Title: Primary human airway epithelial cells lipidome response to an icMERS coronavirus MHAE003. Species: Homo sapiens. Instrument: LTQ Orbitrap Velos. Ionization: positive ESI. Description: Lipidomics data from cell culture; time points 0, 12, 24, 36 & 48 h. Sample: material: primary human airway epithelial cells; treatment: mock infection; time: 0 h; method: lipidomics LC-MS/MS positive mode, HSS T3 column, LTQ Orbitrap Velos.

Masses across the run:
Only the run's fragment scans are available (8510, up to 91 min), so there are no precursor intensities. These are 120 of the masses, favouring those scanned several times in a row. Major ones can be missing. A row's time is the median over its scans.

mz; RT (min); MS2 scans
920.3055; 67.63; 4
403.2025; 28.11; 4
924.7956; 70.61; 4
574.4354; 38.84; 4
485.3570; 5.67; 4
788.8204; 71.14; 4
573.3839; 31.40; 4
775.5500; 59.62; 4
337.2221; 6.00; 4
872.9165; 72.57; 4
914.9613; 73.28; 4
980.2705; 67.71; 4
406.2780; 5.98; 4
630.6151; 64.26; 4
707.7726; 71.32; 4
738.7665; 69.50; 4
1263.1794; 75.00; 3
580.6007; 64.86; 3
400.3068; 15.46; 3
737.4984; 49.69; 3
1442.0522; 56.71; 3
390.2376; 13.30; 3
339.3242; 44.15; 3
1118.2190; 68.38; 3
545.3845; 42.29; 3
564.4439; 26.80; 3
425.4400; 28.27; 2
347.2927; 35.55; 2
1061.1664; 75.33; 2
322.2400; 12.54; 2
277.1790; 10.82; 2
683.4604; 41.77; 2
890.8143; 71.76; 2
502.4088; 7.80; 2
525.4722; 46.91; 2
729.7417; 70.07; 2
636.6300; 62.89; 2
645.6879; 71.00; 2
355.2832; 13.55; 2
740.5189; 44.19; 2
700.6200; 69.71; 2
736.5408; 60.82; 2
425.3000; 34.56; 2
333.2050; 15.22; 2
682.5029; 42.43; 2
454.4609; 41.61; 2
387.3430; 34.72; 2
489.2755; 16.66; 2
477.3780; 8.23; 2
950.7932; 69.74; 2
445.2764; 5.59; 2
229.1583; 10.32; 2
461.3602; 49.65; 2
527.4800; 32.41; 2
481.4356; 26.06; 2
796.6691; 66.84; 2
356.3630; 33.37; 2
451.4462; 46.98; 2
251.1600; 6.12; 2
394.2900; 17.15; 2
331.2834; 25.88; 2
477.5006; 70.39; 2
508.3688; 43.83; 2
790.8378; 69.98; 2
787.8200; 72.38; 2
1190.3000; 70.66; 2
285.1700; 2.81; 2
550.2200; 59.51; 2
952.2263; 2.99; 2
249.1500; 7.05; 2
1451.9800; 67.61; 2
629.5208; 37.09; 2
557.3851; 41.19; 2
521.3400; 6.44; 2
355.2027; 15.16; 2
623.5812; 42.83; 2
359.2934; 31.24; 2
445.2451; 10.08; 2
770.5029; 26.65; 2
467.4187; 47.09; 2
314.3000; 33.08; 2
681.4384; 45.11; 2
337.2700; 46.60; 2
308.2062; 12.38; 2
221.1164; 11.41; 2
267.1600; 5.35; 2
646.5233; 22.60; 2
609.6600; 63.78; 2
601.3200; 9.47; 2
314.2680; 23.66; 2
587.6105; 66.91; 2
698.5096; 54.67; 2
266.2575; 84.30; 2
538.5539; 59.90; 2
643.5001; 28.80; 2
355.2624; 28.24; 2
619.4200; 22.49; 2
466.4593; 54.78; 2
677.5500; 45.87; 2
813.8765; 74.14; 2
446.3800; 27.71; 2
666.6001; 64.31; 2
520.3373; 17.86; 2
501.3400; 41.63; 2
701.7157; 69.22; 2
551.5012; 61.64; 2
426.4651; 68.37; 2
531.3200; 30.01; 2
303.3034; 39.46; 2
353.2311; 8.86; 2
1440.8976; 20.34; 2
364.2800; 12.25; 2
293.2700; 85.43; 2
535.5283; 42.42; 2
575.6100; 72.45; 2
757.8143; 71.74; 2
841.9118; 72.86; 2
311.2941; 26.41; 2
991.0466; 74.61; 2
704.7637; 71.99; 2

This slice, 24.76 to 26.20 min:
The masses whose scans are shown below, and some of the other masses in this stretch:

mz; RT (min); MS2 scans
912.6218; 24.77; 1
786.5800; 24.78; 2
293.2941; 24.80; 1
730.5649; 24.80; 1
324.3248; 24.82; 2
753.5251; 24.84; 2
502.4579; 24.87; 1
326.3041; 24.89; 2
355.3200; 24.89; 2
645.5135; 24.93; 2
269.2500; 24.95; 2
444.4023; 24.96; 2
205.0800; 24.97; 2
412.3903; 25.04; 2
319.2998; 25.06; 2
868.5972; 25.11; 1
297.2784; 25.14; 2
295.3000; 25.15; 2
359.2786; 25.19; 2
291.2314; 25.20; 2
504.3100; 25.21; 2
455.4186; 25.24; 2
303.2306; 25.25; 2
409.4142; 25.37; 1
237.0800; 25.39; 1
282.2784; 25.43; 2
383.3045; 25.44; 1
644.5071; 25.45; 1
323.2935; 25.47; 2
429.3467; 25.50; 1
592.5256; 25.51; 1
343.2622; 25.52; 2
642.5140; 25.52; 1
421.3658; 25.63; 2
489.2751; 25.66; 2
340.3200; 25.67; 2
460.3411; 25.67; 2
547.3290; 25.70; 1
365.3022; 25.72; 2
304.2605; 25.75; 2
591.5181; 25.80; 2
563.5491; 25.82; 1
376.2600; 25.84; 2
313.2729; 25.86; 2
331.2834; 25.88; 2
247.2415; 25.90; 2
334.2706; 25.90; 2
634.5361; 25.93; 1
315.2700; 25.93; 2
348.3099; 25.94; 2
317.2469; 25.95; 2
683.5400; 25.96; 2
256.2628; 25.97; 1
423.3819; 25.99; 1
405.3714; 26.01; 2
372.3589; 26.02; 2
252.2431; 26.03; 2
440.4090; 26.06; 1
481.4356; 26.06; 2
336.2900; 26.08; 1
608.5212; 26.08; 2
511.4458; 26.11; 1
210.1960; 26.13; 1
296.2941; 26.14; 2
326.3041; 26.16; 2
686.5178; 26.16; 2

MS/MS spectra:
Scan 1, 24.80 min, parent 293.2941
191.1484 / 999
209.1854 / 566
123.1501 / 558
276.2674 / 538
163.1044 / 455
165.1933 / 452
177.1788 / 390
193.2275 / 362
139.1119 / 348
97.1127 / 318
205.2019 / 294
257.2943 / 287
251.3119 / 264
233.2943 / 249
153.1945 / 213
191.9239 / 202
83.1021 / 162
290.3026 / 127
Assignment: Ion formula probably C19H37N2+. Much of the strong signal is not assigned to this ion.

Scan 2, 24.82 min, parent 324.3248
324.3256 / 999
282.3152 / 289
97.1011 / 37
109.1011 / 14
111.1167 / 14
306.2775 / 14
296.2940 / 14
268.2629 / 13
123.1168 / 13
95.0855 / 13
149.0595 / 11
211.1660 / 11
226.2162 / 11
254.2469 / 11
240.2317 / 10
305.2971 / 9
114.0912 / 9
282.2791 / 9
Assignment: Likely formula C21H41NO ([M+H]+, ion C21H42NO+). (p = 0.84).
Peaks:
m/z 95.0855 C7H11+
m/z 97.1011 C7H13+
m/z 109.1011 C8H13+
m/z 111.1167 C8H15+
m/z 123.1168 C9H15+
m/z 268.2629 C17H34NO+ (C4H8 lost)
m/z 282.3152 C19H40N+ (C2H2O lost)
m/z 296.2940 C19H38NO+ (C2H4 lost)
m/z 324.3256 precursor

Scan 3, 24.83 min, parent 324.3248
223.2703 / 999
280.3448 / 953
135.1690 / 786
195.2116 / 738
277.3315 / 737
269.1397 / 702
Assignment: Ion formula C21H42NO+; adduct and structure open. A better scan would help confirm this.

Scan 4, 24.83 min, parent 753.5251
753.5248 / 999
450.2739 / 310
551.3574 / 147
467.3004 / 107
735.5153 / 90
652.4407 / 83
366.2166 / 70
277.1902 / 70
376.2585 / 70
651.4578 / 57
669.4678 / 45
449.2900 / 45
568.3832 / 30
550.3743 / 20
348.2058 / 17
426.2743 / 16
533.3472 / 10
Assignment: Losses from the precursor: H2O to 735.5153. Formula candidates: C41H73N2O10+, score 0.09. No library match.

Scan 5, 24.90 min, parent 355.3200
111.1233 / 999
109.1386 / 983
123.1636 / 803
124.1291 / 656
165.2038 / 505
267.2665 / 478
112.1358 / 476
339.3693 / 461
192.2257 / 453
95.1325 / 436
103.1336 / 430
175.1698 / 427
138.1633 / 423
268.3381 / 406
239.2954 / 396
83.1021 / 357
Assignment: Ion formula probably C22H43O3+. A better scan would help confirm this. Much of the strong signal is not assigned to this ion.

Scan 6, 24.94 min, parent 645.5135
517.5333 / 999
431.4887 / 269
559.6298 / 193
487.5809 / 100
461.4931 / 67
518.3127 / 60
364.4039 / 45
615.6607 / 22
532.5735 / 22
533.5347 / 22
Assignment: Likely inorganic or metal-containing ion. A better scan would help confirm this. (p = 0.77)

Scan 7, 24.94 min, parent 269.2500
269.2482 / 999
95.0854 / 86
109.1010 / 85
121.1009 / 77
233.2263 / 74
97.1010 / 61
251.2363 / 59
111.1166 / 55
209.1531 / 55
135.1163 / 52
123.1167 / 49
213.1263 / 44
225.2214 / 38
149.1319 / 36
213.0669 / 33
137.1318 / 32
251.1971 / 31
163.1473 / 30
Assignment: Formula: undetermined. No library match.

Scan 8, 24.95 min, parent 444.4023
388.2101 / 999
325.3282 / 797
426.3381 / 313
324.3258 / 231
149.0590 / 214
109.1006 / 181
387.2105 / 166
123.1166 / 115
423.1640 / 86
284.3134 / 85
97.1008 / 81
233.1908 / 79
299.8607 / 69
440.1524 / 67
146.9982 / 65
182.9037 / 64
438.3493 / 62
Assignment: Ion formula probably C26H54NO4+. A better scan would help confirm this.

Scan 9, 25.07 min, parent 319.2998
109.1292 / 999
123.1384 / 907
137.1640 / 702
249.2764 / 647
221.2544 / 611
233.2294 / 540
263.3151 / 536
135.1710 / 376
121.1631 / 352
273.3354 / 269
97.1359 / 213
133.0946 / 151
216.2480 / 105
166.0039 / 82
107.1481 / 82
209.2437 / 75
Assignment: Ion formula C22H39O+; adduct and structure open. A better scan would help confirm this. Much of the strong signal is not assigned to this ion.

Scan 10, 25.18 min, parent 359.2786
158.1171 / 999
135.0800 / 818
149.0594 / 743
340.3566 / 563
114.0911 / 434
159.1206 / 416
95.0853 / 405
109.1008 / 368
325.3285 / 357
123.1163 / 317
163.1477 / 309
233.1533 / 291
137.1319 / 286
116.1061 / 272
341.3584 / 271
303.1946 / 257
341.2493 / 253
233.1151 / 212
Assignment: Ion formula probably C20H39O5+. Another ion of the same compound would help confirm this.

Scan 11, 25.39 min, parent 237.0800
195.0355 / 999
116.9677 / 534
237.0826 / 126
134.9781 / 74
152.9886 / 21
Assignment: Likely inorganic or metal-containing ion. (p = 0.93)

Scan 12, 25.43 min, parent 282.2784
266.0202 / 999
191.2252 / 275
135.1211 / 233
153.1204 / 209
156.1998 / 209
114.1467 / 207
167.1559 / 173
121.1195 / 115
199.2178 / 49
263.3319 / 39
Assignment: Ion formula probably C18H36NO+. Much of the strong signal is not assigned to this ion.

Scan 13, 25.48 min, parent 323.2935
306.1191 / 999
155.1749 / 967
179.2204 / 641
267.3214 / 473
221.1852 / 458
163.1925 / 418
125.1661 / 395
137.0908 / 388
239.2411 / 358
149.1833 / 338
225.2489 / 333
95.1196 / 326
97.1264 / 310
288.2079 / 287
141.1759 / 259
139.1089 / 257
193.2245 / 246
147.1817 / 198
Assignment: Ion formula probably C21H39O2+. A better scan would help confirm this. Much of the strong signal is not assigned to this ion.

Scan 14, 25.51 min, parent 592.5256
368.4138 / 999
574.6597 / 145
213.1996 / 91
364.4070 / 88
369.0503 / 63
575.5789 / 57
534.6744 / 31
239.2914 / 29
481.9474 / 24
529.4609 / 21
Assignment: Likely inorganic or metal-containing ion. A better scan would help confirm this. (p = 0.78)

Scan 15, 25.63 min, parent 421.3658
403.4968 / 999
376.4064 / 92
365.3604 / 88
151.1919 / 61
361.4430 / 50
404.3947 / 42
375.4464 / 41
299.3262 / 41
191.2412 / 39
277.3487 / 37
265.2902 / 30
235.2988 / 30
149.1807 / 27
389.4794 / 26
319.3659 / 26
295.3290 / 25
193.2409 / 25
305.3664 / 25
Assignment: Ion formula C27H49O3+; adduct and structure open. A better scan would help confirm this. Much of the strong signal is not assigned to this ion.

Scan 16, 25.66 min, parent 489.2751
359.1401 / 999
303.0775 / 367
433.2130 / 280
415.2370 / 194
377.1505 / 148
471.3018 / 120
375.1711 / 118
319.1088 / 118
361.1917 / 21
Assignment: Losses from the precursor: C4H8 to 433.2130. Formula candidates: C28H42O5P+, score 0.21. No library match.

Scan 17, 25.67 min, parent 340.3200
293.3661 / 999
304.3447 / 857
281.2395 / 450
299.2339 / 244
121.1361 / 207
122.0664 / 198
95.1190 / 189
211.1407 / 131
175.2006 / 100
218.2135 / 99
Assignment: Ion formula probably C21H42NO2+. Much of the strong signal is not assigned to this ion.

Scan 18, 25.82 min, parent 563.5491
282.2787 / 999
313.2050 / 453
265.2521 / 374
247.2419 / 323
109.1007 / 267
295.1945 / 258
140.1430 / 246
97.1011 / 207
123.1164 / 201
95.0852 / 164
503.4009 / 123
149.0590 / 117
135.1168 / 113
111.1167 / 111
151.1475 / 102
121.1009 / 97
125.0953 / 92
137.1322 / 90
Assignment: Ion formula probably C36H71N2O2+. Another ion of the same compound would help confirm this. (p = 0.73).
Peaks:
m/z 95.0852 C7H11+
m/z 97.1011 C7H13+
m/z 109.1007 C8H13+
m/z 111.1167 C8H15+
m/z 121.1009 C9H13+
m/z 123.1164 C9H15+
m/z 125.0953 C8H13O+
m/z 135.1168 C10H15+
m/z 137.1322 C10H17+
m/z 140.1430 C9H18N+
m/z 149.0590 C9H9O2+
m/z 151.1475 C11H19+
m/z 247.2419 C18H31+
m/z 265.2521 C18H33O+
m/z 282.2787 C18H36NO+

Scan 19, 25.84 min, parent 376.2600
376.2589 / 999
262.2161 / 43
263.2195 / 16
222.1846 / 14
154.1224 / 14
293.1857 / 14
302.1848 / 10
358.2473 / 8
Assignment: Formula candidates: C21H34N3O3+, score 0.50. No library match.

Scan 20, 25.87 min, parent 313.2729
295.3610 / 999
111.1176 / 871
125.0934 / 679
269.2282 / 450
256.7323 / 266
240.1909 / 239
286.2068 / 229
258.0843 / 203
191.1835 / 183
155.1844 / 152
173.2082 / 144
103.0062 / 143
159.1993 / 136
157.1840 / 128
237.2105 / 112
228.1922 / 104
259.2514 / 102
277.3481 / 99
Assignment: Ion formula C19H37O3+; adduct and structure open. A better scan would help confirm this. Much of the strong signal is not assigned to this ion.

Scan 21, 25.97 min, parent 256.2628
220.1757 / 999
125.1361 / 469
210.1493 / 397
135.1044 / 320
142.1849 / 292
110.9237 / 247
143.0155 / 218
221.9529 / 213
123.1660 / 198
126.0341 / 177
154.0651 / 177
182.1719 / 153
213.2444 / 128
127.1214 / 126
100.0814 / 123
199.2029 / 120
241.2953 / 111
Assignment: Ion formula probably C16H34NO+. A better scan would help confirm this. Much of the strong signal is not assigned to this ion.

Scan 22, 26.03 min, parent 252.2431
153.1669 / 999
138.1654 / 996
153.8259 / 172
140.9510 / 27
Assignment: Ion formula C15H30N3+; adduct and structure open. A better scan would help confirm this. Much of the strong signal is not assigned to this ion.

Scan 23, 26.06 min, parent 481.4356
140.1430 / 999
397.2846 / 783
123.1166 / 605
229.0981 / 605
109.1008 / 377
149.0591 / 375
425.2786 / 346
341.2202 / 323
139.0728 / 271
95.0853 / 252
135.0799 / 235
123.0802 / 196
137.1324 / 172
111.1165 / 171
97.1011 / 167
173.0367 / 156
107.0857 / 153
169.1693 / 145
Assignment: Small ions: 169.1693 C10H21N2+, 140.1430 C9H18N+, 137.1324 C10H17+, 123.1166 C9H15+, 111.1165 C8H15+, 109.1008 C8H13+, 107.0857 C8H11+, 97.1011 C7H13+, 95.0853 C7H11+. Formula: undetermined. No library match.

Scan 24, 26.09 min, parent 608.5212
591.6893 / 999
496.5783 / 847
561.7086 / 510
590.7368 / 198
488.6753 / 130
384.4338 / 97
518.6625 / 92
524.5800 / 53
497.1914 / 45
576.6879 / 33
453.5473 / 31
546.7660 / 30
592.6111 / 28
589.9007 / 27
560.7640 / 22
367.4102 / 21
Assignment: Likely inorganic or metal-containing ion. A better scan would help confirm this. (p = 0.74)

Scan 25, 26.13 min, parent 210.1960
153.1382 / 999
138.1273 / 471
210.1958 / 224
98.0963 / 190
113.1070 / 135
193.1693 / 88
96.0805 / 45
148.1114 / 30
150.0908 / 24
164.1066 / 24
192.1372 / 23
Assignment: Likely formula C12H23N3 ([M+H]+, ion C12H24N3+). (p = 0.85).
Peaks:
m/z 96.0805 C6H10N+ (C6H14N2 lost)
m/z 98.0963 C6H12N+ (C6H12N2 lost)
m/z 113.1070 C6H13N2+ (C6H11N lost)
m/z 138.1273 C9H16N+ (C3H8N2 lost)
m/z 153.1382 C9H17N2+ (C3H7N lost)
m/z 193.1693 C12H21N2+ (NH3 lost)
m/z 210.1958 precursor

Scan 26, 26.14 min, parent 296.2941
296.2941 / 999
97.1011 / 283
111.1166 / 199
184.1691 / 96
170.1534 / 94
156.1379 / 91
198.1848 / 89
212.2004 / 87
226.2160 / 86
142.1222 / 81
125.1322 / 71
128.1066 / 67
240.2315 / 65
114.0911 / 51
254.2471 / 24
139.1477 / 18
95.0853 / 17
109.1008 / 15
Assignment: Likely formula C19H37NO ([M+H]+, ion C19H38NO+). (p = 0.96).
Peaks:
m/z 95.0853 C7H11+
m/z 97.1011 C7H13+ (C12H25NO lost)
m/z 109.1008 C8H13+ (C11H25NO lost)
m/z 111.1166 C8H15+ (C11H23NO lost)
m/z 114.0911 C6H12NO+ (C13H26 lost)
m/z 125.1322 C9H17+ (C10H21NO lost)
m/z 128.1066 C7H14NO+ (C12H24 lost)
m/z 139.1477 C10H19+ (C9H19NO lost)
m/z 142.1222 C8H16NO+ (C11H22 lost)
m/z 156.1379 C9H18NO+ (C10H20 lost)
m/z 170.1534 C10H20NO+ (C9H18 lost)
m/z 184.1691 C11H22NO+ (C8H16 lost)
m/z 198.1848 C12H24NO+ (C7H14 lost)
m/z 212.2004 C13H26NO+ (C6H12 lost)
m/z 226.2160 C14H28NO+ (C5H10 lost)
m/z 240.2315 C15H30NO+ (C4H8 lost)
m/z 254.2471 C16H32NO+ (C3H6 lost)
m/z 296.2941 precursor

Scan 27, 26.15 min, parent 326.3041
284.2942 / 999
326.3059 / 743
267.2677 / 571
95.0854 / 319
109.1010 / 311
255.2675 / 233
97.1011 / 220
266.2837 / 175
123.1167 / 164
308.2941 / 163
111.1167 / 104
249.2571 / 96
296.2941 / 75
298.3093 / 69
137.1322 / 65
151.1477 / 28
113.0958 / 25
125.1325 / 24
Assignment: Likely formula C20H39NO2 ([M+H]+, ion C20H40NO2+). (p = 0.93).
Peaks:
m/z 95.0854 C7H11+
m/z 97.1011 C7H13+
m/z 109.1010 C8H13+
m/z 111.1167 C8H15+
m/z 123.1167 C9H15+
m/z 137.1322 C10H17+ (C10H23NO2 lost)
m/z 249.2571 C18H33+ (C2H7NO2 lost)
m/z 255.2675 C17H35O+ (C3H5NO lost)
m/z 266.2837 C18H36N+ (C2H4O2 lost)
m/z 267.2677 C18H35O+ (C2H5NO lost)
m/z 284.2942 C18H38NO+ (C2H2O lost)
m/z 296.2941 C19H38NO+ (CH2O lost)
m/z 298.3093 C19H40NO+ (CO lost)
m/z 308.2941 C20H38NO+ (H2O lost)
m/z 326.3059 precursor
Ranked candidates for C20H39NO2 [M+H]+:
N-(2-oxoethyl)octadecanamide, CCCCCCCCCCCCCCCCCC(=O)NCC=O, p=36%
none of these, p=64%

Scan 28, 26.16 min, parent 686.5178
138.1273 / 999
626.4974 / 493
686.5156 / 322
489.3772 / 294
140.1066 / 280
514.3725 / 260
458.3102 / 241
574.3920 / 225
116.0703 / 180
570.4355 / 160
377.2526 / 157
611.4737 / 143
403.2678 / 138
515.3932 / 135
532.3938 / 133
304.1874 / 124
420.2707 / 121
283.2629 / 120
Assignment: Losses from the precursor: C2H4O2 to 626.4974. Small ions: 138.1273 C9H16N+, 116.0703 C5H10NO2+. Formula candidates: C38H72NO9+, score 0.38. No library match.

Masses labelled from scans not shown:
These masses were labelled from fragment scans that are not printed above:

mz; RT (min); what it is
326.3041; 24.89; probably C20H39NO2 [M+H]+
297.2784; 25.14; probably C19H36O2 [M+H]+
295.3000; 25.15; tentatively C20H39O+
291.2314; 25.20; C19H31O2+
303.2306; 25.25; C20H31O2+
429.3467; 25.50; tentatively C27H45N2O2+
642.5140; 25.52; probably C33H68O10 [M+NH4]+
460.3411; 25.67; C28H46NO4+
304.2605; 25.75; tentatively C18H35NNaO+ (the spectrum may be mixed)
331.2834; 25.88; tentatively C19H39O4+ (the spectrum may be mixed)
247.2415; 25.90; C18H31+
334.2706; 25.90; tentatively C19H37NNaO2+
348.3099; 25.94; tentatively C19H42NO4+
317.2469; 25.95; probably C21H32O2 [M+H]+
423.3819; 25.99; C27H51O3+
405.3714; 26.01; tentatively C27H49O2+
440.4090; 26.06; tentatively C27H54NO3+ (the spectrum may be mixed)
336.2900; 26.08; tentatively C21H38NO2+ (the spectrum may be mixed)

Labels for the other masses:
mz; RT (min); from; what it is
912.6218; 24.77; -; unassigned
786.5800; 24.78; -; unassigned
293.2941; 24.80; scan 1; tentatively C19H37N2+ (the spectrum may be mixed)
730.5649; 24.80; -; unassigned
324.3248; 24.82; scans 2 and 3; probably C21H41NO [M+H]+
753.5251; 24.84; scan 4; unassigned
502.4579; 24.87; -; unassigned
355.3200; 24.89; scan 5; tentatively C22H43O3+ (the spectrum may be mixed)
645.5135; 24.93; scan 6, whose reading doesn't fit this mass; unassigned
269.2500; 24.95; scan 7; unassigned
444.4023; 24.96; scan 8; tentatively C26H54NO4+
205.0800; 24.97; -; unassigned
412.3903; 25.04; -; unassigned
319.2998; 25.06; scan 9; probably C22H39O+ (the spectrum may be mixed)
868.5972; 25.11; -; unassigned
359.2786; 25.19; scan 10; tentatively C20H39O5+
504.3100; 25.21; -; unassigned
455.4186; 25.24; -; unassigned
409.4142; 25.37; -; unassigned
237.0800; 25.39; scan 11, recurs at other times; probably an inorganic or metal-containing ion (perhaps background, or a peak's tail)
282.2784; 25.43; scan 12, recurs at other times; tentatively C18H36NO+ (the spectrum may be mixed) (perhaps background, or a peak's tail)
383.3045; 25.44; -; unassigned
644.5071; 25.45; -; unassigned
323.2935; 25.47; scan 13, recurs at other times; tentatively C21H39O2+ (the spectrum may be mixed) (perhaps background, or a peak's tail)
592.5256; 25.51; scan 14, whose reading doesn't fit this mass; unassigned
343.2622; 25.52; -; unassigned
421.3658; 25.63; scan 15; probably C27H49O3+ (the spectrum may be mixed)
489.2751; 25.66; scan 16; unassigned
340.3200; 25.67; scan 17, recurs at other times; tentatively C21H42NO2+ (the spectrum may be mixed) (perhaps background, or a peak's tail)
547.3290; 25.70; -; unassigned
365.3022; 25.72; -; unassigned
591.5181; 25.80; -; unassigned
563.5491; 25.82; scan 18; tentatively C36H71N2O2+
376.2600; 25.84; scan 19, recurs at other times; unassigned (perhaps background, or a peak's tail)
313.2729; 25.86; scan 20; probably C19H37O3+ (the spectrum may be mixed)
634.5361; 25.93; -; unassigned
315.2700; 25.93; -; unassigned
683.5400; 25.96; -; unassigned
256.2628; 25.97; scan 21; tentatively C16H34NO+ (the spectrum may be mixed)
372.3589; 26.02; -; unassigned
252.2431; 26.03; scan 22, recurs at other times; probably C15H30N3+ (the spectrum may be mixed) (perhaps background, or a peak's tail)
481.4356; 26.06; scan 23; unassigned
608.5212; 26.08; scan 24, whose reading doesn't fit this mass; unassigned
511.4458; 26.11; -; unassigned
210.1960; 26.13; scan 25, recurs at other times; probably C12H23N3 [M+H]+ (perhaps background, or a peak's tail)
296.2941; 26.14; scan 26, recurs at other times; probably C19H37NO [M+H]+ (perhaps background, or a peak's tail)
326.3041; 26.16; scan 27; probably C20H39NO2 [M+H]+
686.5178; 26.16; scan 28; unassigned